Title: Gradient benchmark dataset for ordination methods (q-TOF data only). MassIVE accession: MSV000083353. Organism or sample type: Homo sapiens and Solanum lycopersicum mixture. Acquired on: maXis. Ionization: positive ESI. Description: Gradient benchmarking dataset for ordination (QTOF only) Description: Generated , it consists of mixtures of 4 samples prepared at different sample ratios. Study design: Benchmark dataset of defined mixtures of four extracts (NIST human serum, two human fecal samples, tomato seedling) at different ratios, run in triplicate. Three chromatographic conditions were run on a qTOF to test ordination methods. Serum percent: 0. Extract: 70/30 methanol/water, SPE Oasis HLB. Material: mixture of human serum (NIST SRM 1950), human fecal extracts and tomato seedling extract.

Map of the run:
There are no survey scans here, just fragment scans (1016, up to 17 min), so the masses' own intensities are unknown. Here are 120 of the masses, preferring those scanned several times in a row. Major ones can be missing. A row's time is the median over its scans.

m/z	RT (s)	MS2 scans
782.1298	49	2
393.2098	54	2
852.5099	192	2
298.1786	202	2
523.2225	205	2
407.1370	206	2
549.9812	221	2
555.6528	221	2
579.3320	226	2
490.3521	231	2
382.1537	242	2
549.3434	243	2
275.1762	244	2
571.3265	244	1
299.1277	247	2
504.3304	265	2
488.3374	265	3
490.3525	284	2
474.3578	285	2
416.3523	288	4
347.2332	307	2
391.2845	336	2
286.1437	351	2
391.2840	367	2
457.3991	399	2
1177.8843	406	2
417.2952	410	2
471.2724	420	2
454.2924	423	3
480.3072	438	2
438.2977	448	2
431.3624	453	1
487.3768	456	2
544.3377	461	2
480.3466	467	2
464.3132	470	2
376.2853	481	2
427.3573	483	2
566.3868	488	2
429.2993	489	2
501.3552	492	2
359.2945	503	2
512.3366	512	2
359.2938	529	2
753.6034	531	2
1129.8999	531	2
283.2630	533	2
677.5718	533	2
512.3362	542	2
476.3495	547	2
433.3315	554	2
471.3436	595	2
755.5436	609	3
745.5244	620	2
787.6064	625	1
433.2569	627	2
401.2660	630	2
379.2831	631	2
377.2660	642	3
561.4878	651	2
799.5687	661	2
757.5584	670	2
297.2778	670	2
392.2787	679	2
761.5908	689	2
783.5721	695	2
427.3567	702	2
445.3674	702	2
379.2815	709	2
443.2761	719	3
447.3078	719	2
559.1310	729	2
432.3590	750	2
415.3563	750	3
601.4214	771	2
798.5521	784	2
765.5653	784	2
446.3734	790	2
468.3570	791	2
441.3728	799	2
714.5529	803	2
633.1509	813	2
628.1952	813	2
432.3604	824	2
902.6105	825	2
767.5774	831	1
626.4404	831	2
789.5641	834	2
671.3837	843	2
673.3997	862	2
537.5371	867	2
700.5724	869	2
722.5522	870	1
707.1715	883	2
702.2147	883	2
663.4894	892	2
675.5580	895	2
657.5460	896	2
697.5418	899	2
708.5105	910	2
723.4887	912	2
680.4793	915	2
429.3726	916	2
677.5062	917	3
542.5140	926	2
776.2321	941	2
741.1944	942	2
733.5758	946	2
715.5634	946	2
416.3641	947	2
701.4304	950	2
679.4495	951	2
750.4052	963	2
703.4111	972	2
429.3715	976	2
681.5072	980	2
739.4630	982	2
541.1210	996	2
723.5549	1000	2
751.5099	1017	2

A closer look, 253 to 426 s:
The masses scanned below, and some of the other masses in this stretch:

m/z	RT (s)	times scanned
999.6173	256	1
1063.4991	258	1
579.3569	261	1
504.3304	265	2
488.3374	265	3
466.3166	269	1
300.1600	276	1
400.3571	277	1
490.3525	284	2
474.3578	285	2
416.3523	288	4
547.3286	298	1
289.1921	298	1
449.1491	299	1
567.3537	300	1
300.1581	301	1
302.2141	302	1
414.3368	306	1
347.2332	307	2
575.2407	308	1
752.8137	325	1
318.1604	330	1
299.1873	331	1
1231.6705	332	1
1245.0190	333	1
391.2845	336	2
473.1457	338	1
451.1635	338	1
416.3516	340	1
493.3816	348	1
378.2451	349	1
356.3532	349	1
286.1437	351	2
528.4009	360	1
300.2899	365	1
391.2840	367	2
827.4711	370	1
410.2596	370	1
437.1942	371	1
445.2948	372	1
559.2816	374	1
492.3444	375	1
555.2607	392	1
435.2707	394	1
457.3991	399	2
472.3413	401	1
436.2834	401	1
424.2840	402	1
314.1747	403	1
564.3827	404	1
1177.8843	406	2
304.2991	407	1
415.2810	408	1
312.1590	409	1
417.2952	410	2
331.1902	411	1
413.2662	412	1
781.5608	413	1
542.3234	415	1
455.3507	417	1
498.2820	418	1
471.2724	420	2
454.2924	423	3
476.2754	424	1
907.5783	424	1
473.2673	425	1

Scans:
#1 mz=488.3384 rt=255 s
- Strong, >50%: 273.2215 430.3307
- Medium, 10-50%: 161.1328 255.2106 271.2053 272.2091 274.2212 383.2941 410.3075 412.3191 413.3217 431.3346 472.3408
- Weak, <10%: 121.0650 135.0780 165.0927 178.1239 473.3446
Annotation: C29H46NO5+; most likely C29H45NO5 as [M+H]+. No structure assigned. Confidence 0.94.
Assigned peaks:
m/z 121.0650 C8H9O+
m/z 161.1328 C12H17+
m/z 255.2106 C19H27+
m/z 271.2053 C19H27O+
m/z 273.2215 C19H29O+
m/z 383.2941 C26H39O2+
m/z 412.3191 C27H42NO2+ loss of C2H4O3
m/z 430.3307 C27H44NO3+ loss of C2H2O2
Ranked candidates for C29H45NO5 [M+H]+:
CC(=O)OC1CCC2(C)C(CCC3C2CCC2(C)C3CC3OC4(OCC(C)CC4=NO)C(C)C32)C1 0.48
CC(=O)OC1CCC2(C)C(CCC3C2CCC2(C)C3CC3OC4(CC(C)CO4)C(=NO)C(C)C32)C1 0.05
none of these 0.47

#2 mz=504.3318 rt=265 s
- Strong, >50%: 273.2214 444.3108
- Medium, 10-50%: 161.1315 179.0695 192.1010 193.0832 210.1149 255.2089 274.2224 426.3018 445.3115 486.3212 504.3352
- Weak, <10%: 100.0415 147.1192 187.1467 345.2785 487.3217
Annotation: C29H46NO6+; most likely C29H45NO6 as [M+H]+. No structure assigned. Confidence 0.94. Class: Steroids and steroid derivatives.
Assigned peaks:
m/z 161.1315 C12H17+
m/z 179.0695 C10H11O3+
m/z 192.1010 C11H14NO2+
m/z 273.2214 C19H29O+
m/z 345.2785 C23H37O2+
m/z 426.3018 C27H40NO3+ loss of C2H6O3
m/z 444.3108 C27H42NO4+ loss of C2H4O2
m/z 486.3212 C29H44NO5+ loss of H2O
m/z 504.3352 precursor
Ranked candidates for C29H45NO6 [M+H]+:
CC(=O)OC1CC(C(=O)O)CNC12OC1CC3C4CCC5CC(O)CCC5(C)C4CCC3(C)C1C2C (in silico) 0.11
none of these 0.89

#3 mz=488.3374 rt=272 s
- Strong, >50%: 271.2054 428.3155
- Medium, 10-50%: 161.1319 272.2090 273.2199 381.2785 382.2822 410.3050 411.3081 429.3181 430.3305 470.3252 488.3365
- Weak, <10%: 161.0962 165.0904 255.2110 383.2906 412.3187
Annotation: Composition C29H46NO5+; not identified further. Confidence 1.00. Class: Steroids and steroid derivatives.
Assigned peaks:
m/z 161.0962 C11H13O+
m/z 161.1319 C12H17+
m/z 165.0904 C10H13O2+
m/z 255.2110 C19H27+
m/z 271.2054 C19H27O+
m/z 273.2199 C19H29O+
m/z 381.2785 C26H37O2+
m/z 410.3050 C27H40NO2+ loss of C2H6O3
m/z 412.3187 C27H42NO2+ loss of C2H4O3
m/z 428.3155 C27H42NO3+ loss of C2H4O2
m/z 430.3305 C27H44NO3+ loss of C2H2O2
m/z 470.3252 C29H44NO4+ loss of H2O
m/z 488.3365 precursor

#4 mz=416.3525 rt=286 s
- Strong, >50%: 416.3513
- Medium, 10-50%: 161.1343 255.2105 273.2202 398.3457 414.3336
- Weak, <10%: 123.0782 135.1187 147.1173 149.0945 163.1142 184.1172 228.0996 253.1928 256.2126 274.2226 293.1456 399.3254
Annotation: Composition C27H46NO2+; not identified further.

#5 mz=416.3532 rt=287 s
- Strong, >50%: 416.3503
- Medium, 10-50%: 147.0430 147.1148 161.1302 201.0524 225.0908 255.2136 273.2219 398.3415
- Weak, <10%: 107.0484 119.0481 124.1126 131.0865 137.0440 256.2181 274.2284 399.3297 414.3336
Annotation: [M+H]+ of C27H45NO2; best candidate, uncertain: Tomatidine, CC1CCC2(NC1)OC1CC3C4CCC5CC(O)CCC5(C)C4CCC3(C)C1C2C. Confidence 0.58. Class: Steroids and steroid derivatives.
Assigned peaks:
m/z 107.0484 C7H7O+
m/z 119.0481 C8H7O+
m/z 124.1126 C8H14N+
m/z 147.0430 C9H7O2+
m/z 273.2219 C19H29O+
m/z 274.2284 C19H30O+•
m/z 398.3415 C27H44NO+ loss of H2O
m/z 416.3503 precursor
Ranked candidates for C27H45NO2 [M+H]+:
Tomatidine, CC1CCC2(NC1)OC1CC3C4CCC5CC(O)CCC5(C)C4CCC3(C)C1C2C 0.58
Stenophylline B, CC1CCC(C(C)(O)C2CCC3C4CC=C5CC(O)CCC5(C)C4CCC32C)NC1 0.05
3-(4-hydroxyphenyl)-N-octadecylprop-2-enamide, CCCCCCCCCCCCCCCCCCNC(=O)C=Cc1ccc(O)cc1 0.04
none of these 0.33

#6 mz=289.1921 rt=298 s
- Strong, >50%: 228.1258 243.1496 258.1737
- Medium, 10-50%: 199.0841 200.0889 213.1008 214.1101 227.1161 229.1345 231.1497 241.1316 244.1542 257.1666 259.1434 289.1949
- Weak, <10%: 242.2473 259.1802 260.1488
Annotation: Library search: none. No confident formula. Losses from the precursor: CH4O to 257.1666, C2H6O to 243.1496.

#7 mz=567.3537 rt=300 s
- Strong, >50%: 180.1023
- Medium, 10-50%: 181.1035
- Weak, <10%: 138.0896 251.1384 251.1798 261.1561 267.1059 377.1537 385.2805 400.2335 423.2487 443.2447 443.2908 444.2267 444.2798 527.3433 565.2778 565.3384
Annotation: Ion formula probably C32H47N4O5+. Confidence 0.55.
Assigned peaks:
m/z 180.1023 C10H14NO2+
m/z 385.2805 C19H37N4O4+
m/z 443.2908 C26H39N2O4+
Ranked candidates for C32H46N4O5 [M+H]+:
COC(=O)C(Cc1ccccc1)NC(=O)C(CC(C)C)NC(=O)C(Cc1ccccc1)NC(=O)CCCCCCN 0.15
none of these 0.85

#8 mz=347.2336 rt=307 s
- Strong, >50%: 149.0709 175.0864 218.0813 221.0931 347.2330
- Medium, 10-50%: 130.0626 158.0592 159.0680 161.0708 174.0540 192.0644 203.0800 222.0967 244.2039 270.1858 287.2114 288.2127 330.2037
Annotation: C20H31N2O3+; most likely C20H30N2O3 as [M+H]+. No structure assigned. Confidence 0.88.
Assigned peaks:
m/z 149.0709 C8H9N2O+
m/z 158.0592 C10H8NO+
m/z 159.0680 C10H9NO+•
m/z 161.0708 C9H9N2O+
m/z 174.0540 C10H8NO2+
m/z 175.0864 C10H11N2O+
m/z 192.0644 C10H10NO3+
m/z 218.0813 C12H12NO3+
m/z 270.1858 C18H24NO+ loss of C2H7NO2
m/z 287.2114 C18H27N2O+ loss of C2H4O2
m/z 347.2330 precursor

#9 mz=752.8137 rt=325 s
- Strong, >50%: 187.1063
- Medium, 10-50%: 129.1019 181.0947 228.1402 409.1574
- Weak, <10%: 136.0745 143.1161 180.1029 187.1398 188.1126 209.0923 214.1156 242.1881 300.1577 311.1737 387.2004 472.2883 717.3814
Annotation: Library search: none. No confident formula. Fragments with one fitting formula: 129.1019 C6H13N2O+.

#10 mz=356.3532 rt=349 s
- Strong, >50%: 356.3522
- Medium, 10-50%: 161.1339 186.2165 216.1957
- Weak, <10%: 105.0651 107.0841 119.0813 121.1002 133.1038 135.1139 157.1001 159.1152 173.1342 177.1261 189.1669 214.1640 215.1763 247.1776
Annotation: Ion formula probably C22H46NO2+.

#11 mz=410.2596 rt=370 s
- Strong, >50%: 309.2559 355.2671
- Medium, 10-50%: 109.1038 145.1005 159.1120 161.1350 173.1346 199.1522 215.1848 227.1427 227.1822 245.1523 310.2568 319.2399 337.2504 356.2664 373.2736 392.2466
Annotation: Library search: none. No confident formula. Fragments with one fitting formula: 145.1005 C11H13+.

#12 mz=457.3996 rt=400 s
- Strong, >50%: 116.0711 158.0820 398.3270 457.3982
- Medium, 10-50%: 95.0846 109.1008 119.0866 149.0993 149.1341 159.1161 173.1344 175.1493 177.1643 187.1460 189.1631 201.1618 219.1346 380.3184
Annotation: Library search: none. No confident formula. Losses from the precursor: C3H9N to 398.3270. Fragments with one fitting formula: 159.1161 C12H15+, 116.0711 C5H10NO2+, 109.1008 C8H13+, 95.0846 C7H11+.

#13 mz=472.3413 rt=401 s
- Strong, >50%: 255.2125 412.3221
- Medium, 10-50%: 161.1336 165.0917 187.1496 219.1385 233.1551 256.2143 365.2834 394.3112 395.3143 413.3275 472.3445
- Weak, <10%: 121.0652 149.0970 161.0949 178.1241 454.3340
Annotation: Composition C29H46NO4+; not identified further. A better scan would help confirm this.

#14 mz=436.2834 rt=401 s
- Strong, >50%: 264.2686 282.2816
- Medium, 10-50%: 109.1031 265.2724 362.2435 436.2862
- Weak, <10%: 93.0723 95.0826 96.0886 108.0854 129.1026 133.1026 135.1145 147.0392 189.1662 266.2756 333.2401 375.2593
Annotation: C21H43NO6P+; most likely C21H42NO6P as [M+H]+. No structure assigned. Confidence 0.72.
Assigned peaks:
m/z 264.2686 C18H34N+
m/z 362.2435 C18H37NO4P+ loss of C3H6O2
m/z 436.2862 precursor

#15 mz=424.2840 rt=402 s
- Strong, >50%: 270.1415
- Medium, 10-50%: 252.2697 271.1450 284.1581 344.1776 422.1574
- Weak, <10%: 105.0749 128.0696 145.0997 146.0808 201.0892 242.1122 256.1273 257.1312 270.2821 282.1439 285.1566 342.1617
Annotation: Ion formula probably C20H43NO6P+. A better scan would help confirm this. Much of the strong signal is not assigned to this ion.

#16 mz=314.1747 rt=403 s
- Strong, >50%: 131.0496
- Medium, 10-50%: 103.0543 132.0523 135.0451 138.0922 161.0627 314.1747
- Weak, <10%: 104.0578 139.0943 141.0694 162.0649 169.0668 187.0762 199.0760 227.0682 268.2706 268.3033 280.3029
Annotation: Ion formula probably C19H24NO3+. A better scan would help confirm this. Confidence 0.71.
Assigned peaks:
m/z 103.0543 C8H7+
m/z 131.0496 C9H7O+
m/z 141.0694 C11H9+
m/z 314.1747 precursor

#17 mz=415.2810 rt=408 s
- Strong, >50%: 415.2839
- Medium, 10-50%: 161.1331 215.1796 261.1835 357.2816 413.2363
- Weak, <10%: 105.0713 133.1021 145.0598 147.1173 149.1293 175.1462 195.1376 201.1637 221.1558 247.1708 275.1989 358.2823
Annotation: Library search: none. No confident formula. Fragments with one fitting formula: 147.1173 C11H15+, 145.0598 C5H9N2O3+.

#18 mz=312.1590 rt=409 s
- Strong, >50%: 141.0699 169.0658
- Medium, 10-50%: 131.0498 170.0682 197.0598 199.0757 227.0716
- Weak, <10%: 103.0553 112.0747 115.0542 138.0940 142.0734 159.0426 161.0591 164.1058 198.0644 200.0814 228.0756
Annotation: Composition C19H22NO3+; not identified further.

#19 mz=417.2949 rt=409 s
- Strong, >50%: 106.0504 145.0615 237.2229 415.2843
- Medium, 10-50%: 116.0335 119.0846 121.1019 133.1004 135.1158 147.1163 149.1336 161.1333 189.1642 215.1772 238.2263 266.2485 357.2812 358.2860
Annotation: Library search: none. No confident formula. Fragments with one fitting formula: 147.1163 C11H15+, 133.1004 C10H13+, 119.0846 C9H11+, 116.0335 C4H6NO3+, 106.0504 C3H8NO3+.

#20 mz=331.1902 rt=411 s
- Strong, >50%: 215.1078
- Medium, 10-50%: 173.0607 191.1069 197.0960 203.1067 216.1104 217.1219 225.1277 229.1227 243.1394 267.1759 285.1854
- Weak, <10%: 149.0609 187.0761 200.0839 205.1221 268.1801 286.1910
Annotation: [M+H]+ of C20H26O4; best candidate, uncertain: Carnosol, CC(C)c1cc2c(c(O)c1O)C13CCCC(C)(C)C1CC2OC3=O.

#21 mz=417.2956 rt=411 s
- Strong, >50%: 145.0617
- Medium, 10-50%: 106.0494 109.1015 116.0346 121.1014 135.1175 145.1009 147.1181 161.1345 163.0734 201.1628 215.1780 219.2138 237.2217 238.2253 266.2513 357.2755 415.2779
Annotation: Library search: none. No confident formula. Fragments with one fitting formula: 145.1009 C11H13+, 121.1014 C9H13+, 116.0346 C4H6NO3+, 109.1015 C8H13+, 106.0494 C3H8NO3+.

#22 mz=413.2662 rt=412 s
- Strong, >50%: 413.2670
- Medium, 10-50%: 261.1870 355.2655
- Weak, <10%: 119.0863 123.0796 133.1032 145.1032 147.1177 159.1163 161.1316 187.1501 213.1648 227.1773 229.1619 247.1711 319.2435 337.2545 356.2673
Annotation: C24H38NaO4+; most likely C24H38O4 as [M+Na]+. No structure assigned.

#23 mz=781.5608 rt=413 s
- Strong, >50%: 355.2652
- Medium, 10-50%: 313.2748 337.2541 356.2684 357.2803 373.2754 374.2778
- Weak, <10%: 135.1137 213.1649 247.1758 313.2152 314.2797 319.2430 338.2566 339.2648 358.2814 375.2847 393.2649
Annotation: Appears at about the same time as scan 22, and the two masses fit one molecule, C24H38O4, as [M+Na]+ there and [2M+H]+ here. So this ion is probably C48H77O8+.

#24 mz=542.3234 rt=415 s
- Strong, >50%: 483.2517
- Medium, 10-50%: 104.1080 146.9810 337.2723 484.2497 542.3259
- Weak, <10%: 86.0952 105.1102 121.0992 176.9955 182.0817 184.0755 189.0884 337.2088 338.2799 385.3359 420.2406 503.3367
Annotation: Ion formula probably C26H50NNaO7P+. A better scan would help confirm this.

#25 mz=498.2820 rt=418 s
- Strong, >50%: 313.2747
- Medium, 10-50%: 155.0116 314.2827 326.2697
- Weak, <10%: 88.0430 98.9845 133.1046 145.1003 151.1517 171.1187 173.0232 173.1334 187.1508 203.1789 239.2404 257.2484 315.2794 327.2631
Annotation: Probably LPS 16:0, C22H44NO9P, as [M+H]+. Confidence 0.72.
Assigned peaks:
m/z 145.1003 C11H13+
m/z 203.1789 C15H23+
m/z 257.2484 C16H33O2+
m/z 313.2747 C19H37O3+
m/z 326.2697 C19H36NO3+

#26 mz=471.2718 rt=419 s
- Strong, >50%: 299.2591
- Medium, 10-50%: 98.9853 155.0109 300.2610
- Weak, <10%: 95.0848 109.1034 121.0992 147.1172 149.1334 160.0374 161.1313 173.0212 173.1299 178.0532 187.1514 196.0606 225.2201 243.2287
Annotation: A weak lead: LPG 15:0, C21H43O9P, [M+H]+. A better scan would help confirm this. Confidence 0.56.
Assigned peaks:
m/z 155.0109 C3H8O5P+
m/z 173.0212 C3H10O6P+
m/z 225.2201 C15H29O+
m/z 299.2591 C18H35O3+

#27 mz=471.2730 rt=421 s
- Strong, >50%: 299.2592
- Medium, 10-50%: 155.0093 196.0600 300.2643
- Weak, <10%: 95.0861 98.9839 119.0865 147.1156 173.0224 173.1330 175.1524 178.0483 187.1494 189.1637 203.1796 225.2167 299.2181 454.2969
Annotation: Ion formula probably C21H44O9P+. A better scan would help confirm this.

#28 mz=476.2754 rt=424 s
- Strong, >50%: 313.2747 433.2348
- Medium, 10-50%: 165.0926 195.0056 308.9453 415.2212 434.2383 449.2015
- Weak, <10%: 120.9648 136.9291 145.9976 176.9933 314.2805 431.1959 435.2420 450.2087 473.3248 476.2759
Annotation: A weak lead: LPE 16:0, C21H44NO7P, [M+Na]+.

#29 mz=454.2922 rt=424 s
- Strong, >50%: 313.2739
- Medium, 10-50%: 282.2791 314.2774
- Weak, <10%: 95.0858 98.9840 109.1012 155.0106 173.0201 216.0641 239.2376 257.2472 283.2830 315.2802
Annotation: Comes out with scan 28, and the two masses fit one molecule, C21H44NO7P, as [M+Na]+ there and [M+H]+ here. LPE 16:0, C21H44NO7P, [M+H]+; lysophosphatidylethanolamine by its class-specific fragments. The spectrum gives chain length, not branching or attachment site.
Assigned peaks:
m/z 282.2791 C18H36NO+
m/z 313.2739 C19H37O3+

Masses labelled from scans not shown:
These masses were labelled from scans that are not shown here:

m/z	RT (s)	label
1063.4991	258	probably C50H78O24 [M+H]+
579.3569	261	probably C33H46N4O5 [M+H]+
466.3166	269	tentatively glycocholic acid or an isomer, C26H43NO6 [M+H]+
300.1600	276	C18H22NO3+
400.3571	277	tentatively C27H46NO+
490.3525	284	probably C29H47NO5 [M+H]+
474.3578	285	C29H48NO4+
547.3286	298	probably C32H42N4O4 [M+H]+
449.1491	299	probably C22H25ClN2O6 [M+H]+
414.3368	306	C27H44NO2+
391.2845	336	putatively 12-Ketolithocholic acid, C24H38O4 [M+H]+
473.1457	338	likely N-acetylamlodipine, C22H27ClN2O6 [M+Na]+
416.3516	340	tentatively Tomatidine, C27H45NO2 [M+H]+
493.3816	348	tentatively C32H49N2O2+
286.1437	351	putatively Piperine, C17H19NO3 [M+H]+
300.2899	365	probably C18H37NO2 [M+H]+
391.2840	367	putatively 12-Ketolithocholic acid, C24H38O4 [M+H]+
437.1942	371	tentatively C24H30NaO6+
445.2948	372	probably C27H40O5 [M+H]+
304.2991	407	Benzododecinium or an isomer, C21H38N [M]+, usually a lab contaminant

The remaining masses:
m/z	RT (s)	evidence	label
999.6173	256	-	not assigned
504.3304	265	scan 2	probably C29H45NO6 [M+H]+
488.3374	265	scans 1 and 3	probably C29H45NO5 [M+H]+
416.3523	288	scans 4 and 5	tentatively Tomatidine, C27H45NO2 [M+H]+
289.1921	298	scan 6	not assigned
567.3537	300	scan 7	tentatively C32H47N4O5+
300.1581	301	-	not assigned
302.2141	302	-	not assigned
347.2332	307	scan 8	probably C20H30N2O3 [M+H]+
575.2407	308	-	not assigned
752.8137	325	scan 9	not assigned
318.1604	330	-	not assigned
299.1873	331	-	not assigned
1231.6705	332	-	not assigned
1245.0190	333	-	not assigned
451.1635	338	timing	probably [M+H]+ of the molecule that gives 473.1457 (likely N-acetylamlodipine)
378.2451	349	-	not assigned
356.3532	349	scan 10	tentatively C22H46NO2+
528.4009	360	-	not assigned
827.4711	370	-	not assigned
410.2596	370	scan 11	not assigned
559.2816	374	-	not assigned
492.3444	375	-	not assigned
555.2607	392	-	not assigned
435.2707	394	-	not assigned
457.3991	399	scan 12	not assigned
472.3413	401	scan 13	probably C29H46NO4+
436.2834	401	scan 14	probably C21H42NO6P [M+H]+
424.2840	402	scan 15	tentatively C20H43NO6P+ (the spectrum may be mixed)
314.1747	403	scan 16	tentatively C19H24NO3+
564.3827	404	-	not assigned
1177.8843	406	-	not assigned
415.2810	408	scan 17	not assigned
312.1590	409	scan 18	probably C19H22NO3+
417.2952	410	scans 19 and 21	not assigned
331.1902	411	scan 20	tentatively Carnosol, C20H26O4 [M+H]+
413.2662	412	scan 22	probably C24H38O4 [M+Na]+
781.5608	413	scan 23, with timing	probably [2M+H]+ of the molecule that gives 413.2662 (C24H38O4)
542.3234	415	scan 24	tentatively C26H50NNaO7P+
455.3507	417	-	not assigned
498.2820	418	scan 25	likely LPS 16:0, C22H44NO9P [M+H]+
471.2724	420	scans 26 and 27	tentatively LPG 15:0, C21H43O9P [M+H]+
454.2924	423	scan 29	LPE 16:0, C21H44NO7P [M+H]+
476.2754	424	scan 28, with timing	probably [M+Na]+ of the molecule that gives 454.2924 (LPE 16:0)
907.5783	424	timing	probably [2M+H]+ of the molecule that gives 454.2924 (LPE 16:0)
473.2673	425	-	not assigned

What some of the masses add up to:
- At 338 s, 2 masses probably come from one molecule, likely N-acetylamlodipine (C22H27ClN2O6): 473.1457 [M+Na]+ and 451.1635 [M+H]+.
- At 412 s, 2 masses probably come from one molecule, C24H38O4: 413.2662 [M+Na]+ and 781.5608 [2M+H]+.
- At 423 s, 3 masses probably come from one molecule, LPE 16:0 (C21H44NO7P): 454.2924 [M+H]+, 476.2754 [M+Na]+ and 907.5783 [2M+H]+.